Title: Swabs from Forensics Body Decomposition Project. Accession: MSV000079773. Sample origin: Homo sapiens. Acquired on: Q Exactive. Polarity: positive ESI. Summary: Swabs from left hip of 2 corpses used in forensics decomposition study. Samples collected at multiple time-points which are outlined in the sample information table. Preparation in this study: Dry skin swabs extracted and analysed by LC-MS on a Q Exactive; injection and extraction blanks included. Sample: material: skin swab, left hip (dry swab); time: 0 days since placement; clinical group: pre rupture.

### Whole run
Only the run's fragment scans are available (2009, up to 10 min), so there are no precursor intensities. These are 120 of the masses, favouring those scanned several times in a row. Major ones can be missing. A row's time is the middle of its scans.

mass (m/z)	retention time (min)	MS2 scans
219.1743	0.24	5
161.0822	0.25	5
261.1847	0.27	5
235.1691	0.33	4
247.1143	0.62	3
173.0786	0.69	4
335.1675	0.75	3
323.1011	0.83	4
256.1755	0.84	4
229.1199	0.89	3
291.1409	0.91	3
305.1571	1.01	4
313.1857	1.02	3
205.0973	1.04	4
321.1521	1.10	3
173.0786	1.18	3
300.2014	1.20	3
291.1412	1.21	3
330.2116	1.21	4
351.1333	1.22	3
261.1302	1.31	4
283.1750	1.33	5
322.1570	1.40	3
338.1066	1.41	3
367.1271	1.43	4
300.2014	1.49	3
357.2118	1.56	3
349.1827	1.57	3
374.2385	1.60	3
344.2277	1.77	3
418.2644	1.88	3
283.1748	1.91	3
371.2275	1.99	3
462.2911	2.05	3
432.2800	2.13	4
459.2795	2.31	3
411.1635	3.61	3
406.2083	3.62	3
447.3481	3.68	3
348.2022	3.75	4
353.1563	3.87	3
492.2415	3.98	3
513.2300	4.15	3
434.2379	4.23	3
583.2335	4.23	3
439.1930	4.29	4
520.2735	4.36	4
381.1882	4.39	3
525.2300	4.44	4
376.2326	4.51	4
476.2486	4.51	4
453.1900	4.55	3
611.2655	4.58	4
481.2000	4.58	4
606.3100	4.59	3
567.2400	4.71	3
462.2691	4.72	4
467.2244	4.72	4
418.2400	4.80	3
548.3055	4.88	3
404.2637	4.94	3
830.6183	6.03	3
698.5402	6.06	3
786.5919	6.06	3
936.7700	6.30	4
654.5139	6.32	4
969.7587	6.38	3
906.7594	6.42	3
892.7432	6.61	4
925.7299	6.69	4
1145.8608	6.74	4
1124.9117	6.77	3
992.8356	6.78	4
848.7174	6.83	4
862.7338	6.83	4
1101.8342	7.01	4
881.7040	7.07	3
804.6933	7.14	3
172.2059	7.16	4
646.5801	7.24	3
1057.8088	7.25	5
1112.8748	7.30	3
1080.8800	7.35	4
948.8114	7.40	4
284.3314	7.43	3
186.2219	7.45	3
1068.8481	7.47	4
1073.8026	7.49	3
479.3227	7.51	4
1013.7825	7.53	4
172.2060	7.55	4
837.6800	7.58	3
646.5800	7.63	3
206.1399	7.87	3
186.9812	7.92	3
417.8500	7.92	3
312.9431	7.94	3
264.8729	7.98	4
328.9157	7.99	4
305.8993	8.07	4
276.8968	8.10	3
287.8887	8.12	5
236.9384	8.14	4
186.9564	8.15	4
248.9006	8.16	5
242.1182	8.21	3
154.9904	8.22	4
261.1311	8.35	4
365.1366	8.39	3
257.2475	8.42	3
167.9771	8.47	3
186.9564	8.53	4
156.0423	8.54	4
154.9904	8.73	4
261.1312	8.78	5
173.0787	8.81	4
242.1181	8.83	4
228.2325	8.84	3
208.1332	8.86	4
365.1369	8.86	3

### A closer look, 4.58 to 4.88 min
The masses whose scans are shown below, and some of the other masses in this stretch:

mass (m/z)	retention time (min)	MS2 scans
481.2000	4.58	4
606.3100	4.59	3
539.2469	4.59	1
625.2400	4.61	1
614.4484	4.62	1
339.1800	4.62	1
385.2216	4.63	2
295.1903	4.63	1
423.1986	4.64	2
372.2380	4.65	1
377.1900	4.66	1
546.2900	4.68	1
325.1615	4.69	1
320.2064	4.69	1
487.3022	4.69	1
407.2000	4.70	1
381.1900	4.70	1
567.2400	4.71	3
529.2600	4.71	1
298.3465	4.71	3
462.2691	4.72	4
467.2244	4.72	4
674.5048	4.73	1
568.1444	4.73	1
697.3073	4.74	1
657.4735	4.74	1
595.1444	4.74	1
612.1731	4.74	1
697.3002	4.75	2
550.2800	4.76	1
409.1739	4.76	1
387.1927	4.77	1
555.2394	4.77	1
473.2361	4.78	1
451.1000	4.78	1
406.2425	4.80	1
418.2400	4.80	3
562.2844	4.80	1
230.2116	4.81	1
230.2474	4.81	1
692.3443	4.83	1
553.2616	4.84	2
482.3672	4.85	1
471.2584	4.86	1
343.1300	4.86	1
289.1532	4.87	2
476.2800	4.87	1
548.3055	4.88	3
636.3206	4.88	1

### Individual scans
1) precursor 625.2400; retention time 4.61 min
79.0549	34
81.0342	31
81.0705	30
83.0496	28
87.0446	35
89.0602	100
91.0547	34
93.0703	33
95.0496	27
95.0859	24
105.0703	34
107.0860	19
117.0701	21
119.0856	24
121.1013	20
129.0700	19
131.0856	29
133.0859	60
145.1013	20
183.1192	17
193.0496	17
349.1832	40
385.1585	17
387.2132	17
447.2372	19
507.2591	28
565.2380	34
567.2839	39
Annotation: Fragments with one fitting formula: 145.1013 C11H13+, 131.0856 C10H11+, 129.0700 C10H9+, 121.1013 C9H13+, 119.0856 C9H11+, 117.0701 C9H9+, 107.0860 C8H11+, 105.0703 C8H9+, 95.0859 C7H11+, 95.0496 C6H7O+, 93.0703 C7H9+, 91.0547 C7H7+, 89.0602 C4H9O2+, 87.0446 C4H7O2+, 83.0496 C5H7O+, 81.0705 C6H9+, 81.0342 C5H5O+, 79.0549 C6H7+.

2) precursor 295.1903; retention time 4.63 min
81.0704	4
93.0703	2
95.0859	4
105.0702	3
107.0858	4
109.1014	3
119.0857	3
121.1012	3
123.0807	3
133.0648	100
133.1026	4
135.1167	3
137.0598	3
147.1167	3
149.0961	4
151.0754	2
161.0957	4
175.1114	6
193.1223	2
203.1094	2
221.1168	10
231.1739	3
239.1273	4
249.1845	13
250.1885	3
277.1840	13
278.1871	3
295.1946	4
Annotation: Ion formula C17H27O4+; adduct and structure open.
Annotated peaks:
  95.0859 C7H11+
  133.0648 C9H9O+
  161.0957 C11H13O+
  175.1114 C12H15O+
  221.1168 C13H17O3+
  239.1273 C13H19O4+
  249.1845 C16H25O2+

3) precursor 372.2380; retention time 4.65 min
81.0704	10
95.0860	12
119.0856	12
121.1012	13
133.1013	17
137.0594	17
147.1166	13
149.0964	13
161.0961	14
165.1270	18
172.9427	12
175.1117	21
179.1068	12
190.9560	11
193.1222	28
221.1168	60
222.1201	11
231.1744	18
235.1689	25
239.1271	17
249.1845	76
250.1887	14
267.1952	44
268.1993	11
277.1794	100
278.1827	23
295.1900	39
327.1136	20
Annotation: Likely formula C19H30O6 ([M+NH4]+, ion C19H34NO6+).
Annotated peaks:
  81.0704 C6H9+
  95.0860 C7H11+
  119.0856 C9H11+
  121.1012 C9H13+
  137.0594 C8H9O2+
  147.1166 C11H15+
  149.0964 C10H13O+
  161.0961 C11H13O+
  165.1270 C11H17O+
  175.1117 C12H15O+
  179.1068 C11H15O2+
  193.1222 C12H17O2+
  231.1744 C16H23O+
  235.1689 C15H23O2+
  239.1271 C13H19O4+
  249.1845 C16H25O2+
  267.1952 C16H27O3+
  277.1794 C17H25O3+
  295.1900 C17H27O4+

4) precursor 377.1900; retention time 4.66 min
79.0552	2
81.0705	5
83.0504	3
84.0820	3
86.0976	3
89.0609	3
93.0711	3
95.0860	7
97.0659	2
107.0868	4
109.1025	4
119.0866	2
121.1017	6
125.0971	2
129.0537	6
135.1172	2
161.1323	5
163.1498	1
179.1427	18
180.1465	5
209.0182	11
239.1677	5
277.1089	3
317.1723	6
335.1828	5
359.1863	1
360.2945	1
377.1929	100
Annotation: Fragments with one fitting formula: 161.1323 C12H17+, 135.1172 C10H15+, 125.0971 C8H13O+, 121.1017 C9H13+, 119.0866 C9H11+, 95.0860 C7H11+, 81.0705 C6H9+, 79.0552 C6H7+.

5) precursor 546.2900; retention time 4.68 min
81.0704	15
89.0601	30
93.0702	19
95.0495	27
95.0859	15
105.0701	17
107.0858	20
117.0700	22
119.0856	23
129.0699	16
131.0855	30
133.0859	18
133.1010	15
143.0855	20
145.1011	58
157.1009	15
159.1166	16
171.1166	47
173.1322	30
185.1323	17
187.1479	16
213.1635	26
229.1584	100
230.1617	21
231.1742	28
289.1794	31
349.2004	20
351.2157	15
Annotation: Likely formula C26H40O11 ([M+NH4]+, ion C26H44NO11+).
Annotated peaks:
  81.0704 C6H9+
  89.0601 C4H9O2+
  93.0702 C7H9+
  95.0495 C6H7O+
  95.0859 C7H11+
  105.0701 C8H9+
  107.0858 C8H11+
  117.0700 C9H9+
  119.0856 C9H11+
  129.0699 C10H9+
  131.0855 C10H11+
  143.0855 C11H11+
  145.1011 C11H13+
  157.1009 C12H13+
  159.1166 C12H15+
  171.1166 C13H15+
  173.1322 C13H17+
  185.1323 C14H17+
  187.1479 C14H19+
  213.1635 C16H21+
  229.1584 C16H21O+
  231.1742 C16H23O+
  289.1794 C18H25O3+
  349.2004 C20H29O5+
  351.2157 C20H31O5+

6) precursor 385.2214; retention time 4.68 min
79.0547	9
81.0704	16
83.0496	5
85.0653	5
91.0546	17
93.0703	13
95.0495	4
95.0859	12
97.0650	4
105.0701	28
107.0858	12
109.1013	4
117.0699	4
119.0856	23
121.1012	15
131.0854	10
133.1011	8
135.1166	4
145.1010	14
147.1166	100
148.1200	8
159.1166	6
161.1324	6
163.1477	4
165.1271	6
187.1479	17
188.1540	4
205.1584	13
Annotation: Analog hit: a known compound | CC(=O)CCC1=C(C)C(OC2OC(CO)C(O)C(O)C2O)C(O)CC1(C)C | [M+H-H2O]+ | delta +14.0157 | +CH2. That gives C20H33O7+. Probably one more CH2 (methylated form or homolog); the site is not known. The link is tentative.
Annotated peaks:
  79.0547 C6H7+
  81.0704 C6H9+
  91.0546 C7H7+
  93.0703 C7H9+
  95.0495 C6H7O+
  95.0859 C7H11+
  97.0650 C6H9O+
  105.0701 C8H9+
  107.0858 C8H11+
  109.1013 C8H13+
  117.0699 C9H9+
  119.0856 C9H11+
  121.1012 C9H13+
  131.0854 C10H11+
  135.1166 C10H15+
  145.1010 C11H13+
  147.1166 C11H15+
  159.1166 C12H15+
  161.1324 C12H17+
  163.1477 C12H19+
  165.1271 C11H17O+
  187.1479 C14H19+
  205.1584 C14H21O+

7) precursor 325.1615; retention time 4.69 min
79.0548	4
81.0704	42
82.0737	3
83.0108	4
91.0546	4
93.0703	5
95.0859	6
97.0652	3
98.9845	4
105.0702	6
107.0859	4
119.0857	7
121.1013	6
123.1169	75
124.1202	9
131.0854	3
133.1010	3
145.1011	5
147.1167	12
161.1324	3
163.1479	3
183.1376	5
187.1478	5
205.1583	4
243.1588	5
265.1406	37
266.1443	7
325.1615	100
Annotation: Likely formula C15H26O6 ([M+Na]+, ion C15H26NaO6+). Likely class: Carboxylic acids and derivatives.
Annotated peaks:
  79.0548 C6H7+
  81.0704 C6H9+
  83.0108 C2H4NaO2+
  91.0546 C7H7+
  93.0703 C7H9+
  95.0859 C7H11+
  105.0702 C8H9+
  107.0859 C8H11+
  119.0857 C9H11+
  121.1013 C9H13+
  123.1169 C9H15+
  145.1011 C11H13+
  147.1167 C11H15+
  161.1324 C12H17+
  183.1376 C11H19O2+
  187.1478 C14H19+
  205.1583 C14H21O+
  243.1588 C13H23O4+
  265.1406 C13H22NaO4+
  325.1615 C15H26NaO6+ precursor
Structure candidates for C15H26O6 [M+Na]+, most likely first:
  (3,6-diacetyloxy-2,4-dimethylheptyl) acetate, CC(=O)OCC(C)C(OC(C)=O)C(C)CC(C)OC(C)=O, p=0.05
  [(3R,4S,6R)-4,6-diacetyloxy-7-methyloctan-3-yl] acetate, CCC(OC(C)=O)C(CC(OC(C)=O)C(C)C)OC(C)=O, p=0.04
  CCCCCC(OC(C)=O)C(CCOC(C)=O)OC(C)=O (in silico), p=0.03
  other, p=0.88

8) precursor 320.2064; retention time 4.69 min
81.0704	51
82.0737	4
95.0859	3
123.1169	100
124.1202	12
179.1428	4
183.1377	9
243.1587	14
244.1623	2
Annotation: Elutes with scan 7, and the two masses fit one molecule, C15H26O6, as [M+Na]+ there and [M+NH4]+ here. The ion is then C15H30NO6+.
Annotated peaks:
  81.0704 C6H9+
  123.1169 C9H15+
  179.1428 C12H19O+
  183.1377 C11H19O2+
  243.1587 C13H23O4+
Structure candidates for C15H26O6 [M+NH4]+, most likely first:
  2,2-bis(acetyloxymethyl)heptyl acetate, CCCCCC(COC(C)=O)(COC(C)=O)COC(C)=O, p=0.32
  (6,7-diacetyloxy-5-ethylheptyl) acetate, CCC(CCCCOC(C)=O)C(COC(C)=O)OC(C)=O, p=0.04
  CCCCCCC(OC(C)=O)C(COC(C)=O)OC(C)=O (in silico), p=0.04
  other, p=0.60

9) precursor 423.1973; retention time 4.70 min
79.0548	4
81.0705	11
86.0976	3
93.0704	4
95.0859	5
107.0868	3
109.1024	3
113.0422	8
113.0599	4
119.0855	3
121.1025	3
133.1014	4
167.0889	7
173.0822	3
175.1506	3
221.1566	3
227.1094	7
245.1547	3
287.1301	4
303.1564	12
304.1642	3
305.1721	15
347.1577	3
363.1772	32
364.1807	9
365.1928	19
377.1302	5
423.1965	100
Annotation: Neutral losses: C2H4O2 to 363.1772. Fragments with one fitting formula: 119.0855 C9H11+, 113.0599 C6H9O2+, 95.0859 C7H11+, 93.0704 C7H9+, 81.0705 C6H9+, 79.0548 C6H7+.

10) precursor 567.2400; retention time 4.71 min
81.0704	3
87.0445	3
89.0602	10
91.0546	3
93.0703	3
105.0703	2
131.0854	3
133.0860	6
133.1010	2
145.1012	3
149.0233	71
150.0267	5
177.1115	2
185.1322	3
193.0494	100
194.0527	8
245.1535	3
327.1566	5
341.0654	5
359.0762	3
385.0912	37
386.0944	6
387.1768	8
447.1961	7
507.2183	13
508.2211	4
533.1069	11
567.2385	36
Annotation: Likely formula C26H40O12 ([M+Na]+, ion C26H40NaO12+). Another ion of the same compound would help confirm this.
Annotated peaks:
  89.0602 C4H9O2+
  149.0233 C8H5O3+
  193.0494 C10H9O4+
  327.1566 C18H24NaO4+
  387.1768 C20H28NaO6+
  567.2385 C26H40NaO12+ precursor

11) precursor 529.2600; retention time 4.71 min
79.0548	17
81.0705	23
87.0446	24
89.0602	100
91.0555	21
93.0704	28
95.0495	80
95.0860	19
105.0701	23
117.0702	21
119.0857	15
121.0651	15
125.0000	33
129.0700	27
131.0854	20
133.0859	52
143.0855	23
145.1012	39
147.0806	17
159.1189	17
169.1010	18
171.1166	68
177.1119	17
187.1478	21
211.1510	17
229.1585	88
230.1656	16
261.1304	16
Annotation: Fragments with one fitting formula: 171.1166 C13H15+, 169.1010 C13H13+, 145.1012 C11H13+, 143.0855 C11H11+, 131.0854 C10H11+, 129.0700 C10H9+, 121.0651 C8H9O+, 119.0857 C9H11+, 117.0702 C9H9+, 105.0701 C8H9+, 95.0860 C7H11+, 95.0495 C6H7O+, 93.0704 C7H9+, 89.0602 C4H9O2+, 87.0446 C4H7O2+, 81.0705 C6H9+, 79.0548 C6H7+.

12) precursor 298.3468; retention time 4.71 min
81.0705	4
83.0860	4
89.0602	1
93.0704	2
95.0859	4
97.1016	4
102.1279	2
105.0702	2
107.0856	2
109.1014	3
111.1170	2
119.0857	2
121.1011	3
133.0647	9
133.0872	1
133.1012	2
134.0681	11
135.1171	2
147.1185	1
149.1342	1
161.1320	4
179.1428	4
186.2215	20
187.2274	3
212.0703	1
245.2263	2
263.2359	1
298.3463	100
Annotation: Tentative composition C20H44N+.

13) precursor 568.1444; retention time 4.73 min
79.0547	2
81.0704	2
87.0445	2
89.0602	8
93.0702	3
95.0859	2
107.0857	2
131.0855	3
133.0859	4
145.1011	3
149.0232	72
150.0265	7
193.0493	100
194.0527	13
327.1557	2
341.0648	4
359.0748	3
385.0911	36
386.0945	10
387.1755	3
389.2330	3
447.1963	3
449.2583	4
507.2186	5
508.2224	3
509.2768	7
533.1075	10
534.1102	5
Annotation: [M+NH4]+ of C28H22O12; a weak lead is O=C(O)c1ccc(C(=O)OCCOC(=O)c2ccc(C(=O)OCCOC(=O)c3ccc(C(=O)O)cc3)cc2)cc1 or something close to it. Likely class: Carboxylic acids and derivatives.
Annotated peaks:
  89.0602 C4H9O2+
  149.0232 C8H5O3+
  193.0493 C10H9O4+
  341.0648 C18H13O7+
  385.0911 C20H17O8+
  533.1075 C28H21O11+
Structure candidates for C28H22O12 [M+NH4]+, most likely first:
  O=C(O)c1ccc(C(=O)OCCOC(=O)c2ccc(C(=O)OCCOC(=O)c3ccc(C(=O)O)cc3)cc2)cc1, p=0.35
  O=C(O)c1ccccc1C(=O)OCCOC(=O)c1ccccc1C(=O)OCCOC(=O)c1ccccc1C(=O)O (in silico), p=0.04
  other, p=0.61

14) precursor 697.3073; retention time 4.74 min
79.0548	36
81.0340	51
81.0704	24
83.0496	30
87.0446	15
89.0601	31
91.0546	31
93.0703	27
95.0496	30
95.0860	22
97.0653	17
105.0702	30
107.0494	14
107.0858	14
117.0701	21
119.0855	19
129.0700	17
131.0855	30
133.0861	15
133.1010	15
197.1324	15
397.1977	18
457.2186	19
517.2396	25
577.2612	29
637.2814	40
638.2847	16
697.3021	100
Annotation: Fragments with one fitting formula: 131.0855 C10H11+, 129.0700 C10H9+, 119.0855 C9H11+, 117.0701 C9H9+, 107.0858 C8H11+, 107.0494 C7H7O+, 105.0702 C8H9+, 97.0653 C6H9O+, 95.0860 C7H11+, 95.0496 C6H7O+, 93.0703 C7H9+, 91.0546 C7H7+, 89.0601 C4H9O2+, 87.0446 C4H7O2+, 83.0496 C5H7O+, 81.0704 C6H9+, 81.0340 C5H5O+, 79.0548 C6H7+.

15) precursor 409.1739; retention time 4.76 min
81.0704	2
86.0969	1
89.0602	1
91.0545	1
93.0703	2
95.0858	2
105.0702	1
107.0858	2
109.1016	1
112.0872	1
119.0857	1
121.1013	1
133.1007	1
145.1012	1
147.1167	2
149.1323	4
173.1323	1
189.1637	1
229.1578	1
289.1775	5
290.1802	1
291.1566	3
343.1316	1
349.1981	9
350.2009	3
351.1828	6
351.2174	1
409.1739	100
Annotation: Tentative composition C21H26N2NaO5+. Another ion of the same compound would help confirm this.
Annotated peaks:
  81.0704 C6H9+
  86.0969 C5H12N+
  91.0545 C7H7+
  93.0703 C7H9+
  95.0858 C7H11+
  105.0702 C8H9+
  107.0858 C8H11+
  109.1016 C8H13+
  119.0857 C9H11+
  121.1013 C9H13+
  145.1012 C11H13+
  147.1167 C11H15+
  149.1323 C11H17+
  173.1323 C13H17+
  189.1637 C14H21+
  229.1578 C14H22NaO+
  351.1828 C20H26NNaO3+•
  409.1739 C21H26N2NaO5+ precursor

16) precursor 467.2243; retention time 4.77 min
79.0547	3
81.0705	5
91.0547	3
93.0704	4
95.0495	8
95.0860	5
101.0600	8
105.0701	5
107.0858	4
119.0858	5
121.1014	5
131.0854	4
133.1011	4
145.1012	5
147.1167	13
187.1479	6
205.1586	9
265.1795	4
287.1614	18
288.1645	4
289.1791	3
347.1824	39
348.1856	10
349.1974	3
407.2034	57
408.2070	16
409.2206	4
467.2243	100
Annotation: Likely formula C22H36O9 ([M+Na]+, ion C22H36NaO9+).
Annotated peaks:
  79.0547 C6H7+
  81.0705 C6H9+
  91.0547 C7H7+
  93.0704 C7H9+
  95.0495 C6H7O+
  95.0860 C7H11+
  101.0600 C5H9O2+
  105.0701 C8H9+
  107.0858 C8H11+
  119.0858 C9H11+
  121.1014 C9H13+
  131.0854 C10H11+
  145.1012 C11H13+
  147.1167 C11H15+
  187.1479 C14H19+
  205.1586 C14H21O+
  265.1795 C16H25O3+
  287.1614 C16H24NaO3+
  347.1824 C18H28NaO5+
  407.2034 C20H32NaO7+
  409.2206 C20H34NaO7+
  467.2243 C22H36NaO9+ precursor

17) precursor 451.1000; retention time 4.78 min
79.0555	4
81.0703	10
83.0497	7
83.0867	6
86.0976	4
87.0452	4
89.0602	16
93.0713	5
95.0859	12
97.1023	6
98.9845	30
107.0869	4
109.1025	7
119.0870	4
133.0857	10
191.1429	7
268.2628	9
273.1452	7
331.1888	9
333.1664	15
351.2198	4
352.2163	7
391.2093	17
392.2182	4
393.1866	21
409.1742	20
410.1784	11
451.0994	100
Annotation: Fragments with one fitting formula: 95.0859 C7H11+, 89.0602 C4H9O2+, 83.0497 C5H7O+, 81.0703 C6H9+.

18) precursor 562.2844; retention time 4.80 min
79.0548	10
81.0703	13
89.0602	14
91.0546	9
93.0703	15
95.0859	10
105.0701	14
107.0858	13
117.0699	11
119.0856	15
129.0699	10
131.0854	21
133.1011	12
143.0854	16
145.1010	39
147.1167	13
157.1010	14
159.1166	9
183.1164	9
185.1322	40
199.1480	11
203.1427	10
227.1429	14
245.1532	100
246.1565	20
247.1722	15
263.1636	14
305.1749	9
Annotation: Likely formula C26H40O12 ([M+NH4]+, ion C26H44NO12+).
Annotated peaks:
  79.0548 C6H7+
  81.0703 C6H9+
  89.0602 C4H9O2+
  91.0546 C7H7+
  93.0703 C7H9+
  95.0859 C7H11+
  105.0701 C8H9+
  107.0858 C8H11+
  117.0699 C9H9+
  119.0856 C9H11+
  129.0699 C10H9+
  131.0854 C10H11+
  143.0854 C11H11+
  145.1010 C11H13+
  147.1167 C11H15+
  157.1010 C12H13+
  159.1166 C12H15+
  183.1164 C14H15+
  185.1322 C14H17+
  199.1480 C15H19+
  203.1427 C14H19O+
  227.1429 C16H19O+
  245.1532 C16H21O2+
  263.1636 C16H23O3+
  305.1749 C18H25O4+

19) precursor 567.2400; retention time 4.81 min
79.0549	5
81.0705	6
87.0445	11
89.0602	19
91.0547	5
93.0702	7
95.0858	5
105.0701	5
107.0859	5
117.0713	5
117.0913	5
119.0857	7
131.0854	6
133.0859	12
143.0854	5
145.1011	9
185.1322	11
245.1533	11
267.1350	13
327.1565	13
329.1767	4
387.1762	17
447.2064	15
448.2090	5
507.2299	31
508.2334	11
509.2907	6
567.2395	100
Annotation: Likely formula C26H40O12 ([M+Na]+, ion C26H40NaO12+). Another ion of the same compound would help confirm this.
Annotated peaks:
  79.0549 C6H7+
  81.0705 C6H9+
  87.0445 C4H7O2+
  89.0602 C4H9O2+
  91.0547 C7H7+
  93.0702 C7H9+
  95.0858 C7H11+
  105.0701 C8H9+
  107.0859 C8H11+
  117.0913 C6H13O2+
  119.0857 C9H11+
  131.0854 C10H11+
  143.0854 C11H11+
  145.1011 C11H13+
  185.1322 C14H17+
  245.1533 C16H21O2+
  267.1350 C16H20NaO2+
  327.1565 C18H24NaO4+
  329.1767 C20H25O4+
  567.2395 C26H40NaO12+ precursor

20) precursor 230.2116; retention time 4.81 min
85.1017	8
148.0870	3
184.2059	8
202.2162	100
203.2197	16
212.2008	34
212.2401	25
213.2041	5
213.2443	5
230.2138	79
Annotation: Likely formula C13H27NO2 ([M+H]+, ion C13H28NO2+).
Annotated peaks:
  85.1017 C6H13+
  184.2059 C12H26N+
  202.2162 C12H28NO+
  212.2008 C13H26NO+
  230.2138 C13H28NO2+ precursor

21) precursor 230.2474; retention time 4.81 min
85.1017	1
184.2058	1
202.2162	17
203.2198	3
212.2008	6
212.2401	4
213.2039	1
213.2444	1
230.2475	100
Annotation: Likely formula C14H31NO ([M+H]+, ion C14H32NO+).
Annotated peaks:
  85.1017 C6H13+
  184.2058 C12H26N+
  202.2162 C12H28NO+
  230.2475 C14H32NO+ precursor

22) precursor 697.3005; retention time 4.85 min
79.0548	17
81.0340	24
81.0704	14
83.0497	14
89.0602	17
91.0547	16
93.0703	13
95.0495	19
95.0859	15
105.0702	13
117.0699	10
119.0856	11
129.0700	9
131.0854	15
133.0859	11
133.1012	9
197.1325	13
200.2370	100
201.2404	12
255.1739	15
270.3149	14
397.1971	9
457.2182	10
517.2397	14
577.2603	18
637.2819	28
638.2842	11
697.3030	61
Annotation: Neutral losses: C2H4O2 to 637.2819, C6H12O6 to 517.2397. Fragments with one fitting formula: 131.0854 C10H11+, 129.0700 C10H9+, 119.0856 C9H11+, 117.0699 C9H9+, 105.0702 C8H9+, 95.0859 C7H11+, 95.0495 C6H7O+, 93.0703 C7H9+, 91.0547 C7H7+, 89.0602 C4H9O2+, 83.0497 C5H7O+, 81.0704 C6H9+, 81.0340 C5H5O+, 79.0548 C6H7+. Tentative formulas, best first: C29H49N2O17+ 0.17.

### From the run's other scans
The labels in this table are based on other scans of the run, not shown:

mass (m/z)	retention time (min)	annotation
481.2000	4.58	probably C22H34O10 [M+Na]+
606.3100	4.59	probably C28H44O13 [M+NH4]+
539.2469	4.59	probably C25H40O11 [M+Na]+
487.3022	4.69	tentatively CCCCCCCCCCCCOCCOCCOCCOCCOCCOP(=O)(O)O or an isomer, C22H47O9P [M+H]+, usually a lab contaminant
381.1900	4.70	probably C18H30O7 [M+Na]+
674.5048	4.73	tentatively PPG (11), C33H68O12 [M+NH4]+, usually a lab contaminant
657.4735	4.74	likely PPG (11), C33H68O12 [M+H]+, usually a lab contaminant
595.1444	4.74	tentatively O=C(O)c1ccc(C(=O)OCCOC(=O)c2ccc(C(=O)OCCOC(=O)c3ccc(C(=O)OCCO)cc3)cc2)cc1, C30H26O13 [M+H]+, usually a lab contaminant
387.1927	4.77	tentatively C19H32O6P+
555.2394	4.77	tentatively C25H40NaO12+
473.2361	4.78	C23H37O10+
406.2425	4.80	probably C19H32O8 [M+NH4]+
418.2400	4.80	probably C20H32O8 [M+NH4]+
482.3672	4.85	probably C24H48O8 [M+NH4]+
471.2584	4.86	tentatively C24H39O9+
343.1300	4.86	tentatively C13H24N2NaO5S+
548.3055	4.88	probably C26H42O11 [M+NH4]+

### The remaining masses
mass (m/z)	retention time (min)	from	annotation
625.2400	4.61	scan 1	unlabelled
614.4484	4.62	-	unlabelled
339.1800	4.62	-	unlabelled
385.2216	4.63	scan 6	C20H33O7+
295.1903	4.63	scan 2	C17H27O4+
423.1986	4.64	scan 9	unlabelled
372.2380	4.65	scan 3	probably C19H30O6 [M+NH4]+
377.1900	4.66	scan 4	unlabelled
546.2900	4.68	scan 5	probably C26H40O11 [M+NH4]+
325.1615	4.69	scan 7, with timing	probably [M+Na]+ of the molecule that gives 320.2064 (C15H26O6)
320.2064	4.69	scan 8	probably C15H26O6 [M+NH4]+
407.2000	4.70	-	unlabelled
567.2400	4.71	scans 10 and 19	probably C26H40O12 [M+Na]+
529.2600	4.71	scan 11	unlabelled
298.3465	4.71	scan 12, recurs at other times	tentatively C20H44N+ (perhaps background, or a peak's tail)
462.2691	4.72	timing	probably [M+NH4]+ of the molecule that gives 467.2244 (C22H36O9)
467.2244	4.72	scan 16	probably C22H36O9 [M+Na]+
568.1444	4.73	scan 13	tentatively O=C(O)c1ccc(C(=O)OCCOC(=O)c2ccc(C(=O)OCCOC(=O)c3ccc(C(=O)O)cc3)cc2)cc1 or an isomer, C28H22O12 [M+NH4]+, usually a lab contaminant
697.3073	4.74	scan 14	unlabelled
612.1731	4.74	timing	probably [M+NH4]+ of the molecule that gives 595.1444 (C30H26O13), usually a lab contaminant
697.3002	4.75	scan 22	unlabelled
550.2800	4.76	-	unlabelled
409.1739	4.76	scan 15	tentatively C21H26N2NaO5+
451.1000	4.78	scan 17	unlabelled
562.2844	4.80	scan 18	probably C26H40O12 [M+NH4]+
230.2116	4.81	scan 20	probably C13H27NO2 [M+H]+
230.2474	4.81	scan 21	probably C14H31NO [M+H]+
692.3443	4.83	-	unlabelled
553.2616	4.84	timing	probably [M+Na]+ of the molecule that gives 548.3055 (C26H42O11)
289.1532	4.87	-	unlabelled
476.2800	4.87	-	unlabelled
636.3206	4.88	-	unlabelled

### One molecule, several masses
- At 4.69 min, 2 masses probably come from one molecule, C15H26O6: 320.2064 [M+NH4]+ and 325.1615 [M+Na]+.
- At 4.72 min, 2 masses probably come from one molecule, C22H36O9: 467.2244 [M+Na]+ and 462.2691 [M+NH4]+.
- At 4.74 min, 2 masses probably come from one molecule, tentatively O=C(O)c1ccc(C(=O)OCCOC(=O)c2ccc(C(=O)OCCOC(=O)c3ccc(C(=O)OCCO)cc3)cc2)cc1 (C30H26O13), usually a lab contaminant: 595.1444 [M+H]+ and 612.1731 [M+NH4]+.
- At 4.88 min, 2 masses probably come from one molecule, C26H42O11: 548.3055 [M+NH4]+ and 553.2616 [M+Na]+.